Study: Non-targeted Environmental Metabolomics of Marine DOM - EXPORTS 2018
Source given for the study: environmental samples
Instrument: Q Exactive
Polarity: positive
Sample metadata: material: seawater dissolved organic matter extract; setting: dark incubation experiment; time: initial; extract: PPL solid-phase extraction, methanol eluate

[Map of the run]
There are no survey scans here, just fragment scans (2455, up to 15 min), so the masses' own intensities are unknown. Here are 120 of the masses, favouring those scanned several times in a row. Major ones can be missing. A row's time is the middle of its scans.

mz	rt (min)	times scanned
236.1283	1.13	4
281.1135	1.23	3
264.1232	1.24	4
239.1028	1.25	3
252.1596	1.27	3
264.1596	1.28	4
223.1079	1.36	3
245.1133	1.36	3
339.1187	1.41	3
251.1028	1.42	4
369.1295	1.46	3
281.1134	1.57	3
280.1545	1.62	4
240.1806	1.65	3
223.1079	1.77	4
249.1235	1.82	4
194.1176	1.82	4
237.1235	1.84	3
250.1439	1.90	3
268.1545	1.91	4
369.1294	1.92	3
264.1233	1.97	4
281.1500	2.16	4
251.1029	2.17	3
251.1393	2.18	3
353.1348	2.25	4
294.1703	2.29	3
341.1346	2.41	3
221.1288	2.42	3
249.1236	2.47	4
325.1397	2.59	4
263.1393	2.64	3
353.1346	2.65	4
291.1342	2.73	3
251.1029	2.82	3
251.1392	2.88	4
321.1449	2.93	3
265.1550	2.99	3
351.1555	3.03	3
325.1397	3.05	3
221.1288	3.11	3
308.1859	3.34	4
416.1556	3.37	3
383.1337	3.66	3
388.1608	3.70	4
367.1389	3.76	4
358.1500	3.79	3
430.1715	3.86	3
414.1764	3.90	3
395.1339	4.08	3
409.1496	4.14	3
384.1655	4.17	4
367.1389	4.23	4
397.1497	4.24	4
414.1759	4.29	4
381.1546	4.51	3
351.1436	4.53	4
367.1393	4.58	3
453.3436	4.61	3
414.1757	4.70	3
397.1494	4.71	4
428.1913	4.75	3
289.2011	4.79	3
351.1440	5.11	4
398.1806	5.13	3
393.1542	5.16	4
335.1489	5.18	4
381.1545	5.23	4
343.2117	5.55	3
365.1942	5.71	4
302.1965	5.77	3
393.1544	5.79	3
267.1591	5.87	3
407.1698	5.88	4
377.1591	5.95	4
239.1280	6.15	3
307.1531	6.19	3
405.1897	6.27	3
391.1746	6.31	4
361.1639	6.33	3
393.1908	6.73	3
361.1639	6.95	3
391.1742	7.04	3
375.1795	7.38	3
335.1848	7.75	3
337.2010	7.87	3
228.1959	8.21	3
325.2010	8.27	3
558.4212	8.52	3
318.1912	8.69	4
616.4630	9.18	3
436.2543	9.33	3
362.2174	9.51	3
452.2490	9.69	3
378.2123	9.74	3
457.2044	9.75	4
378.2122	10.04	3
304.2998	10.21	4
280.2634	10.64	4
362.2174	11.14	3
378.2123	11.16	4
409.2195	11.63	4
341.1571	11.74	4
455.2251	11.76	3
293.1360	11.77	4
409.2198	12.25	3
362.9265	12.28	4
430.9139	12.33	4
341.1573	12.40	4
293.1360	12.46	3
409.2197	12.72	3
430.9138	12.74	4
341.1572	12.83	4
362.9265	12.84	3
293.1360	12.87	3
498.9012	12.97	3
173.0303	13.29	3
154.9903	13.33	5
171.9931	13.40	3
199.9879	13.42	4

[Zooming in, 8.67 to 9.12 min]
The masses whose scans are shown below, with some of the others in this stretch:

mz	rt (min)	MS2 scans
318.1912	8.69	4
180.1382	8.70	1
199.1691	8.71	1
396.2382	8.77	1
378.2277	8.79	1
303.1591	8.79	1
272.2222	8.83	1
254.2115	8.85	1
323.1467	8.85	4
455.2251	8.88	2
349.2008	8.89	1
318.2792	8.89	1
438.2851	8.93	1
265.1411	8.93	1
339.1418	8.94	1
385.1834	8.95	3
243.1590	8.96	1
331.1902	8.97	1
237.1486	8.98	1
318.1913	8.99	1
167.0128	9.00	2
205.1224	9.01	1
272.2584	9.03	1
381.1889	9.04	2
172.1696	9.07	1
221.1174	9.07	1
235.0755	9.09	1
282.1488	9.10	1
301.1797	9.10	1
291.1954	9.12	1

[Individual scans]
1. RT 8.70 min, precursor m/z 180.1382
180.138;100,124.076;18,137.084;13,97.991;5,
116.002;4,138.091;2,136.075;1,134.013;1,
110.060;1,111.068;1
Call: The ion is C11H18NO+. Confidence 1.00.
Assigned peaks:
  124.076: C7H10NO+ loss of C4H8
  136.075: C8H10NO+ loss of C3H8
  137.084: C8H11NO+•
  138.091: C8H12NO+ loss of C3H6
  180.138: C11H18NO+ precursor

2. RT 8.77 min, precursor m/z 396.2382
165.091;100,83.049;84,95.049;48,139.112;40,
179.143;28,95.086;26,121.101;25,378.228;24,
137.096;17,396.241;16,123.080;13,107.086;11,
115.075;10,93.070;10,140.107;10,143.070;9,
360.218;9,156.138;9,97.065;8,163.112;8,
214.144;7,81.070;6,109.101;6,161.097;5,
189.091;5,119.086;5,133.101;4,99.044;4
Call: The ion is C21H34NO6+. Confidence 1.00.
Assigned peaks:
  81.070: C6H9+
  83.049: C5H7O+
  93.070: C7H9+
  95.049: C6H7O+
  95.086: C7H11+
  97.065: C6H9O+
  99.044: C5H7O2+
  107.086: C8H11+
  109.101: C8H13+
  115.075: C6H11O2+
  119.086: C9H11+
  121.101: C9H13+
  133.101: C10H13+
  137.096: C9H13O+
  139.112: C9H15O+
  140.107: C8H14NO+
  143.070: C7H11O3+
  156.138: C9H18NO+
  161.097: C11H13O+
  163.112: C11H15O+
  165.091: C10H13O2+
  179.143: C12H19O+
  189.091: C12H13O2+
  214.144: C11H20NO3+ loss of C10H14O3
  360.218: C21H30NO4+ loss of 2 H2O
  378.228: C21H32NO5+ loss of H2O
  396.241: C21H34NO6+ precursor

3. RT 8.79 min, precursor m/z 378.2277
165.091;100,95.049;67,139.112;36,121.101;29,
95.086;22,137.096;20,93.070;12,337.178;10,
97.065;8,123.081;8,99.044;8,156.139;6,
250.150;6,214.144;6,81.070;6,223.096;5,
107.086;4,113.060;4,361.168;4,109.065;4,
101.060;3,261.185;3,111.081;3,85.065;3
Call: The ion is C21H32NO5+. Confidence 1.00.
Assigned peaks:
  81.070: C6H9+
  93.070: C7H9+
  95.049: C6H7O+
  95.086: C7H11+
  97.065: C6H9O+
  99.044: C5H7O2+
  107.086: C8H11+
  121.101: C9H13+
  137.096: C9H13O+
  139.112: C9H15O+
  156.139: C9H18NO+
  165.091: C10H13O2+
  214.144: C11H20NO3+ loss of C10H12O2
  223.096: C12H15O4+ loss of C9H17NO

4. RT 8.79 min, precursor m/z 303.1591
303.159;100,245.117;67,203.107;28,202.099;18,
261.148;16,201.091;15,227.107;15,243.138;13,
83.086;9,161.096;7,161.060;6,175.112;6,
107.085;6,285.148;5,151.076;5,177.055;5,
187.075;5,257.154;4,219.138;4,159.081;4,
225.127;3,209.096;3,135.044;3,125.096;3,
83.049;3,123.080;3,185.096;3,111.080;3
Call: The ion is C18H23O4+. Confidence 1.00.
Assigned peaks:
  83.049: C5H7O+
  83.086: C6H11+
  107.085: C8H11+ loss of C10H12O4
  111.080: C7H11O+ loss of C11H12O3
  125.096: C8H13O+ loss of C10H10O3
  135.044: C8H7O2+ loss of C10H16O2
  151.076: C9H11O2+ loss of C9H12O2
  159.081: C11H11O+ loss of C7H12O3
  161.060: C10H9O2+ loss of C8H14O2
  161.096: C11H13O+ loss of C7H10O3
  175.112: C12H15O+ loss of C6H8O3
  177.055: C10H9O3+ loss of C8H14O
  185.096: C13H13O+ loss of C5H10O3
  187.075: C12H11O2+ loss of C6H12O2
  201.091: C13H13O2+ loss of C5H10O2
  202.099: C13H14O2+•
  203.107: C13H15O2+ loss of C5H8O2
  209.096: C15H13O+
  219.138: C14H19O2+ loss of C4H4O2
  225.127: C16H17O+ loss of C2H6O3
  227.107: C15H15O2+ loss of C3H8O2
  243.138: C16H19O2+ loss of C2H4O2
  245.117: C15H17O3+ loss of C3H6O
  257.154: C17H21O2+ loss of CH2O2
  261.148: C16H21O3+ loss of C2H2O
  285.148: C18H21O3+ loss of H2O
  303.159: C18H23O4+ precursor

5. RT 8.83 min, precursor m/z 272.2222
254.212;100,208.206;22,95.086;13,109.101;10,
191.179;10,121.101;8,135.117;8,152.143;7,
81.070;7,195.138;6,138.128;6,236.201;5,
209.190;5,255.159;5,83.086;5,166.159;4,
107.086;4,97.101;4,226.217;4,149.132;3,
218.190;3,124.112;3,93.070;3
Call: C15H30NO3+; most likely C15H29NO3 as [M+H]+. No structure assigned. Confidence 0.98.
Structure candidates for C15H29NO3 [M+H]+, most likely first:
  15-amino-15-oxopentadecanoic acid, NC(=O)CCCCCCCCCCCCCC(=O)O (in silico) 0.16
  not listed 0.84
Assigned peaks:
  81.070: C6H9+ loss of C9H21NO3
  83.086: C6H11+ loss of C9H19NO3
  95.086: C7H11+ loss of C8H19NO3
  107.086: C8H11+
  109.101: C8H13+ loss of C7H17NO3
  121.101: C9H13+
  135.117: C10H15+
  138.128: C9H16N+ loss of C6H14O3
  152.143: C10H18N+ loss of C5H12O3
  166.159: C11H20N+ loss of C4H10O3
  191.179: C14H23+
  195.138: C12H19O2+
  208.206: C14H26N+ loss of CH2O2 + H2O
  209.190: C14H25O+ loss of CH5NO2
  236.201: C15H26NO+ loss of 2 H2O
  254.212: C15H28NO2+ loss of H2O

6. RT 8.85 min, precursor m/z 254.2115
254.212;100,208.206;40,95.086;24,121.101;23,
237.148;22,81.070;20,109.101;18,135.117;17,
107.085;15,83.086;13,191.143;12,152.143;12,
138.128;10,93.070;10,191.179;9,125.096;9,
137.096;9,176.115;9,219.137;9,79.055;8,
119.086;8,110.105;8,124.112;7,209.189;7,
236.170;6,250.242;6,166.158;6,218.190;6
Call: Comes out with scan 5, and together they fit one molecule, C15H29NO3, as [M+H]+ there and [M+H-H2O]+ here. That would make the ion C15H28NO2+.
Assigned peaks:
  79.055: C6H7+ loss of C9H21NO2
  81.070: C6H9+ loss of C9H19NO2
  83.086: C6H11+ loss of C9H17NO2
  93.070: C7H9+ loss of C8H19NO2
  95.086: C7H11+ loss of C8H17NO2
  107.085: C8H11+ loss of C7H17NO2
  109.101: C8H13+ loss of C7H15NO2
  119.086: C9H11+
  121.101: C9H13+ loss of C6H15NO2
  124.112: C8H14N+ loss of C7H14O2
  125.096: C8H13O+ loss of C7H15NO
  135.117: C10H15+ loss of C5H13NO2
  137.096: C9H13O+ loss of C6H15NO
  138.128: C9H16N+ loss of C6H12O2
  152.143: C10H18N+ loss of C5H10O2
  166.158: C11H20N+ loss of C4H8O2
  191.143: C13H19O+
  191.179: C14H23+ loss of CH5NO2
  208.206: C14H26N+ loss of CH2O2
  209.189: C14H25O+ loss of CH3NO
  218.190: C15H24N+ loss of 2 H2O
  254.212: C15H28NO2+ precursor

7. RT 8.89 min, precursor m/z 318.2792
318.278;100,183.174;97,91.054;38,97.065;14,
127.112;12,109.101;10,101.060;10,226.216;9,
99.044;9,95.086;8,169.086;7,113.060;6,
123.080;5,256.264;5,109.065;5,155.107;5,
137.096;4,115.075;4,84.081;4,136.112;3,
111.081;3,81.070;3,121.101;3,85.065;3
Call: C21H36NO+; most likely C21H36NO as [M]+. No structure assigned. Confidence 0.75.
Structure candidates for C21H36NO [M]+, most likely first:
  CCCCCCCC(=O)CCCC[N+](C)(C)Cc1ccccc1 (in silico) 0.19
  not listed 0.81
Assigned peaks:
  91.054: C7H7+
  95.086: C7H11+
  97.065: C6H9O+
  109.065: C7H9O+
  109.101: C8H13+
  127.112: C8H15O+ loss of C13H21N
  137.096: C9H13O+ loss of C12H23N
  183.174: C12H23O+ loss of C9H13N
  226.216: C14H28NO+ loss of C7H8
  318.278: C21H36NO+ precursor

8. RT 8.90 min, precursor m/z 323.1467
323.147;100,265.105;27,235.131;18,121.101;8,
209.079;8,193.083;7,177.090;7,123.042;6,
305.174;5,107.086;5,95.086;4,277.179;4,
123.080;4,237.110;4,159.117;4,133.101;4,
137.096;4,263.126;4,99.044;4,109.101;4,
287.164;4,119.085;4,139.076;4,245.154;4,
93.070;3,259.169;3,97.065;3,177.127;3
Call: C15H24NaO6+; most likely C15H24O6 as [M+Na]+. No structure assigned. Confidence 0.96.
Assigned peaks:
  93.070: C7H9+
  95.086: C7H11+
  97.065: C6H9O+
  99.044: C5H7O2+
  107.086: C8H11+
  109.101: C8H13+
  119.085: C9H11+
  121.101: C9H13+
  123.042: C5H8NaO2+
  133.101: C10H13+ loss of C5H11NaO6
  137.096: C9H13O+ loss of C6H11NaO5
  139.076: C8H11O2+ loss of C7H13NaO4
  159.117: C12H15+
  177.090: C9H14NaO2+ loss of C6H10O4
  177.127: C12H17O+ loss of C3H7NaO5
  193.083: C9H14NaO3+ loss of C6H10O3
  209.079: C9H14NaO4+ loss of C6H10O2
  235.131: C12H20NaO3+ loss of C3H4O3
  237.110: C11H18NaO4+ loss of C4H6O2
  263.126: C13H20NaO4+ loss of C2H4O2
  265.105: C12H18NaO5+ loss of C3H6O
  323.147: C15H24NaO6+ precursor

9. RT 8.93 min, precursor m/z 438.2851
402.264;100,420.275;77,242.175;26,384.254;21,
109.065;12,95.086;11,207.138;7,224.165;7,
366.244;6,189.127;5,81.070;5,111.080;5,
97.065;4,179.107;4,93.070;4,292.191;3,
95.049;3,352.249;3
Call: The ion is C24H40NO6+. Confidence 1.00.
Assigned peaks:
  81.070: C6H9+
  95.086: C7H11+
  97.065: C6H9O+
  109.065: C7H9O+
  111.080: C7H11O+
  189.127: C13H17O+
  207.138: C13H19O2+
  224.165: C13H22NO2+
  242.175: C13H24NO3+ loss of C11H16O3
  366.244: C24H32NO2+
  384.254: C24H34NO3+ loss of 3 H2O
  402.264: C24H36NO4+ loss of 2 H2O
  420.275: C24H38NO5+ loss of H2O

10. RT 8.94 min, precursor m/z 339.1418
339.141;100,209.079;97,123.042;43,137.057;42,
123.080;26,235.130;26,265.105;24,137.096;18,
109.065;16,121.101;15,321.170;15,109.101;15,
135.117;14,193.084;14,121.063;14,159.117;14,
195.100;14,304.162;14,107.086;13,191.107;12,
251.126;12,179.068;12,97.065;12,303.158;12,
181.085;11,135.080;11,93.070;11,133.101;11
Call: Best ion formula, uncertain: C15H24NaO7+. This scan alone may not settle the call. Confidence 0.77.
Assigned peaks:
  93.070: C7H9+
  97.065: C6H9O+
  107.086: C8H11+
  109.065: C7H9O+
  109.101: C8H13+
  121.063: C6H10NaO+
  121.101: C9H13+
  123.042: C5H8NaO2+
  133.101: C10H13+
  135.080: C9H11O+
  135.117: C10H15+
  137.057: C6H10NaO2+
  137.096: C9H13O+
  159.117: C12H15+
  179.068: C8H12NaO3+ loss of C7H12O4
  191.107: C12H15O2+
  193.084: C9H14NaO3+ loss of C6H10O4
  195.100: C9H16NaO3+ loss of C6H8O4
  209.079: C9H14NaO4+ loss of C6H10O3
  235.130: C12H20NaO3+ loss of C3H4O4
  251.126: C12H20NaO4+ loss of C3H4O3
  265.105: C12H18NaO5+ loss of C3H6O2
  339.141: C15H24NaO7+ precursor

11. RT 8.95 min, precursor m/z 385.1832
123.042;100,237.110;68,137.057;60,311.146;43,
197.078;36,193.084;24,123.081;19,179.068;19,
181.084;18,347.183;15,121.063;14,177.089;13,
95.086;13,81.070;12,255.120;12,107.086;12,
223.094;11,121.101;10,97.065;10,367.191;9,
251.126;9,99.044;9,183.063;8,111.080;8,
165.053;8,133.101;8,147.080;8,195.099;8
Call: Best ion formula, uncertain: C17H30NaO8+. Confidence 0.62.
Assigned peaks:
  81.070: C6H9+
  95.086: C7H11+
  97.065: C6H9O+
  99.044: C5H7O2+
  107.086: C8H11+
  111.080: C7H11O+
  121.063: C6H10NaO+
  121.101: C9H13+
  123.042: C5H8NaO2+
  133.101: C10H13+
  137.057: C6H10NaO2+
  147.080: C10H11O+
  165.053: C7H10NaO3+
  177.089: C9H14NaO2+
  179.068: C8H12NaO3+
  181.084: C8H14NaO3+
  183.063: C7H12NaO4+
  193.084: C9H14NaO3+ loss of C8H16O5
  195.099: C9H16NaO3+ loss of C8H14O5
  197.078: C8H14NaO4+ loss of C9H16O4
  223.094: C10H16NaO4+ loss of C7H14O4
  237.110: C11H18NaO4+ loss of C6H12O4
  251.126: C12H20NaO4+ loss of C5H10O4
  255.120: C11H20NaO5+ loss of C6H10O3
  311.146: C14H24NaO6+ loss of C3H6O2

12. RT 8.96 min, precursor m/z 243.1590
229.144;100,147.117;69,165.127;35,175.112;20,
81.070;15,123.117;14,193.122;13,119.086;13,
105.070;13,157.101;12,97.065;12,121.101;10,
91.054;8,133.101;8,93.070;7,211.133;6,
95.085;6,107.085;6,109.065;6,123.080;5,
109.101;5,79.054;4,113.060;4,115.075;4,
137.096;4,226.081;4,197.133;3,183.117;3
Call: A weak lead: FA 12:2;O2 methyl ester, C13H22O4, [M+H]+. Confidence 0.54.
Assigned peaks:
  79.054: C6H7+ loss of C7H16O4
  81.070: C6H9+ loss of C7H14O4
  91.054: C7H7+
  93.070: C7H9+ loss of C6H14O4
  95.085: C7H11+ loss of C6H12O4
  97.065: C6H9O+ loss of C7H14O3
  105.070: C8H9+
  107.085: C8H11+ loss of C5H12O4
  109.065: C7H9O+ loss of C6H14O3
  109.101: C8H13+ loss of C5H10O4
  113.060: C6H9O2+ loss of C7H14O2
  119.086: C9H11+
  121.101: C9H13+ loss of C4H10O4
  123.117: C9H15+ loss of C4H8O4
  133.101: C10H13+
  147.117: C11H15+
  157.101: C12H13+
  165.127: C11H17O+ loss of C2H6O3
  175.112: C12H15O+
  193.122: C12H17O2+
  211.133: C12H19O3+ loss of CH4O
  229.144: C12H21O4+ loss of CH2

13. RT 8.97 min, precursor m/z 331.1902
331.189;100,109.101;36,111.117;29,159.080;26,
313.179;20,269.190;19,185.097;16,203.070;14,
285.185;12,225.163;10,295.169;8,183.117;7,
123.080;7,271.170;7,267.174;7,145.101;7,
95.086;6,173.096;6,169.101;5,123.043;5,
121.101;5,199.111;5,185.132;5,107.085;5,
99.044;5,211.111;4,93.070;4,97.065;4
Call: The ion is C20H27O4+. Confidence 1.00.
Assigned peaks:
  93.070: C7H9+
  95.086: C7H11+
  97.065: C6H9O+
  99.044: C5H7O2+
  107.085: C8H11+
  109.101: C8H13+
  111.117: C8H15+
  121.101: C9H13+
  123.043: C7H7O2+
  145.101: C11H13+ loss of C9H14O4
  159.080: C11H11O+ loss of C9H16O3
  169.101: C13H13+ loss of C7H14O4
  173.096: C12H13O+ loss of C8H14O3
  183.117: C14H15+ loss of C6H12O4
  185.097: C13H13O+ loss of C7H14O3
  185.132: C14H17+ loss of C6H10O4
  199.111: C14H15O+ loss of C6H12O3
  203.070: C12H11O3+ loss of C8H16O
  211.111: C15H15O+ loss of C5H12O3
  225.163: C17H21+ loss of C3H6O4
  267.174: C19H23O+ loss of CH2O2 + H2O
  269.190: C19H25O+ loss of CH2O3
  271.170: C18H23O2+ loss of C2H4O2
  285.185: C19H25O2+ loss of CH2O2
  295.169: C20H23O2+ loss of 2 H2O
  313.179: C20H25O3+ loss of H2O
  331.189: C20H27O4+ precursor

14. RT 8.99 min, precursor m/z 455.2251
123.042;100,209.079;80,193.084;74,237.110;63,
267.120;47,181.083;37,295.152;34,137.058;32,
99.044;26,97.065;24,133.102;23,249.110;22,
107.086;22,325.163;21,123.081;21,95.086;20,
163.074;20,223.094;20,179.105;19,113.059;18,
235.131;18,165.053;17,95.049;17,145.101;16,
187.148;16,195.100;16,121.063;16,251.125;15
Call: Fragments with one fitting formula: 145.101 C11H13+, 133.102 C10H13+, 113.059 C6H9O2+, 107.086 C8H11+, 99.044 C5H7O2+, 97.065 C6H9O+, 95.086 C7H11+, 95.049 C6H7O+. Formula candidates: C21H36NaO9+, score 0.31. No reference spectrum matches.

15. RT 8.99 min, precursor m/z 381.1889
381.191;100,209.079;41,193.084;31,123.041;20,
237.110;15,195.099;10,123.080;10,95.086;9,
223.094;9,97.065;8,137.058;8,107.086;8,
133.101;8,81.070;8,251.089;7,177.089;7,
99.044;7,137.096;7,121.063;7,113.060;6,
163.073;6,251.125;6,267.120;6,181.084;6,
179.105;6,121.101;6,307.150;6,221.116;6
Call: C18H30NaO7+; most likely C18H30O7 as [M+Na]+. No structure assigned. This scan alone may not settle the call. Confidence 0.90.
Assigned peaks:
  81.070: C6H9+
  95.086: C7H11+
  97.065: C6H9O+
  99.044: C5H7O2+
  107.086: C8H11+
  113.060: C6H9O2+
  121.063: C6H10NaO+
  121.101: C9H13+
  123.041: C5H8NaO2+
  133.101: C10H13+
  137.058: C6H10NaO2+
  137.096: C9H13O+
  163.073: C8H12NaO2+
  177.089: C9H14NaO2+
  179.105: C9H16NaO2+
  181.084: C8H14NaO3+
  193.084: C9H14NaO3+ loss of C9H16O4
  195.099: C9H16NaO3+ loss of C9H14O4
  209.079: C9H14NaO4+ loss of C9H16O3
  221.116: C11H18NaO3+ loss of C7H12O4
  223.094: C10H16NaO4+ loss of C8H14O3
  237.110: C11H18NaO4+ loss of C7H12O3
  251.089: C11H16NaO5+ loss of C7H14O2
  251.125: C12H20NaO4+ loss of C6H10O3
  267.120: C12H20NaO5+ loss of C6H10O2
  381.191: C18H30NaO7+ precursor

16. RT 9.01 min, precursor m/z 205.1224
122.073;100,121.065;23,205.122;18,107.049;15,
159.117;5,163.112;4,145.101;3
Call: The ion is C13H17O2+. Confidence 1.00.
Assigned peaks:
  107.049: C7H7O+ loss of C6H10O
  121.065: C8H9O+ loss of C5H8O
  122.073: C8H10O+•
  159.117: C12H15+ loss of CH2O2
  205.122: C13H17O2+ precursor

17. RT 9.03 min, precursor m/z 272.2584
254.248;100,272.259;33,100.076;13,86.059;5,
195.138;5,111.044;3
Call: C16H34NO2+; most likely C16H33NO2 as [M+H]+. No structure assigned. Confidence 0.90.
Assigned peaks:
  86.059: C4H8NO+ loss of C12H26O
  100.076: C5H10NO+ loss of C11H24O
  254.248: C16H32NO+ loss of H2O
  272.259: C16H34NO2+ precursor

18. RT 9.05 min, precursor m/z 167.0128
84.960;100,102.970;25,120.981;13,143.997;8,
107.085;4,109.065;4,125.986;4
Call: Likely inorganic or metal-containing ion. Confidence 0.80.

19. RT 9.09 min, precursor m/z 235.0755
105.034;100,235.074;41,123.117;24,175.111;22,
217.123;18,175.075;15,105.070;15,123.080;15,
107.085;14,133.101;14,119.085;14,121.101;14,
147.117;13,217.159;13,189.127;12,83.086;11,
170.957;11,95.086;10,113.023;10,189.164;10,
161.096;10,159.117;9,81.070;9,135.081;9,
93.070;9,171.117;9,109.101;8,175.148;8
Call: Best ion formula, uncertain: C16H11O2+.

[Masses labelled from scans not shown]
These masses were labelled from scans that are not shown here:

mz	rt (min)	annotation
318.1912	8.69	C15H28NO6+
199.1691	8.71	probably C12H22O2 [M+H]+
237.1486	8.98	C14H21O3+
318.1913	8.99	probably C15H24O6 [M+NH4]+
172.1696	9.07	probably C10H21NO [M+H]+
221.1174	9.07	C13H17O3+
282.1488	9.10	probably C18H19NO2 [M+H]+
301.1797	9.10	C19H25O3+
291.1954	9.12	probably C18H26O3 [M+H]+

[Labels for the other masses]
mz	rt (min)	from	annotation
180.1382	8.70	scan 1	C11H18NO+
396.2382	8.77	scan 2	C21H34NO6+
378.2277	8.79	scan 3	C21H32NO5+
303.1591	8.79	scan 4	C18H23O4+
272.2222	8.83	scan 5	probably C15H29NO3 [M+H]+
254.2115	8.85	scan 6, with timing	probably [M+H-H2O]+ of the molecule that gives 272.2222 (C15H29NO3)
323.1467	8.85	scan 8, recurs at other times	probably C15H24O6 [M+Na]+ (perhaps background, or a peak's tail)
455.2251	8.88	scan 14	unknown
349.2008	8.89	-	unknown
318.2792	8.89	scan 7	probably C21H36NO [M]+
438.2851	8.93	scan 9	C24H40NO6+
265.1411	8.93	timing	probably [M+Na]+ of the molecule that gives 243.1590 (tentatively FA 12:2;O2 methyl ester)
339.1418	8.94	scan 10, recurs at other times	tentatively C15H24NaO7+ (perhaps background, or a peak's tail)
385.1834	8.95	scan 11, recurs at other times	tentatively C17H30NaO8+ (perhaps background, or a peak's tail)
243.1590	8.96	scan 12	tentatively FA 12:2;O2 methyl ester, C13H22O4 [M+H]+
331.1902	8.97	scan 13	C20H27O4+
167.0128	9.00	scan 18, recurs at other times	probably an inorganic or metal-containing ion (perhaps background, or a peak's tail)
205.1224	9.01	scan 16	C13H17O2+
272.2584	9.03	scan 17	probably C16H33NO2 [M+H]+
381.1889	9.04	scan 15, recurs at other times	probably C18H30O7 [M+Na]+ (perhaps background, or a peak's tail)
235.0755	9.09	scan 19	tentatively C16H11O2+

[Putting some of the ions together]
- At 8.83 min, 2 masses probably come from one molecule, C15H29NO3: 272.2222 [M+H]+ and 254.2115 [M+H-H2O]+.
- At 8.96 min, 2 masses probably come from one molecule, tentatively FA 12:2;O2 methyl ester (C13H22O4): 243.1590 [M+H]+ and 265.1411 [M+Na]+.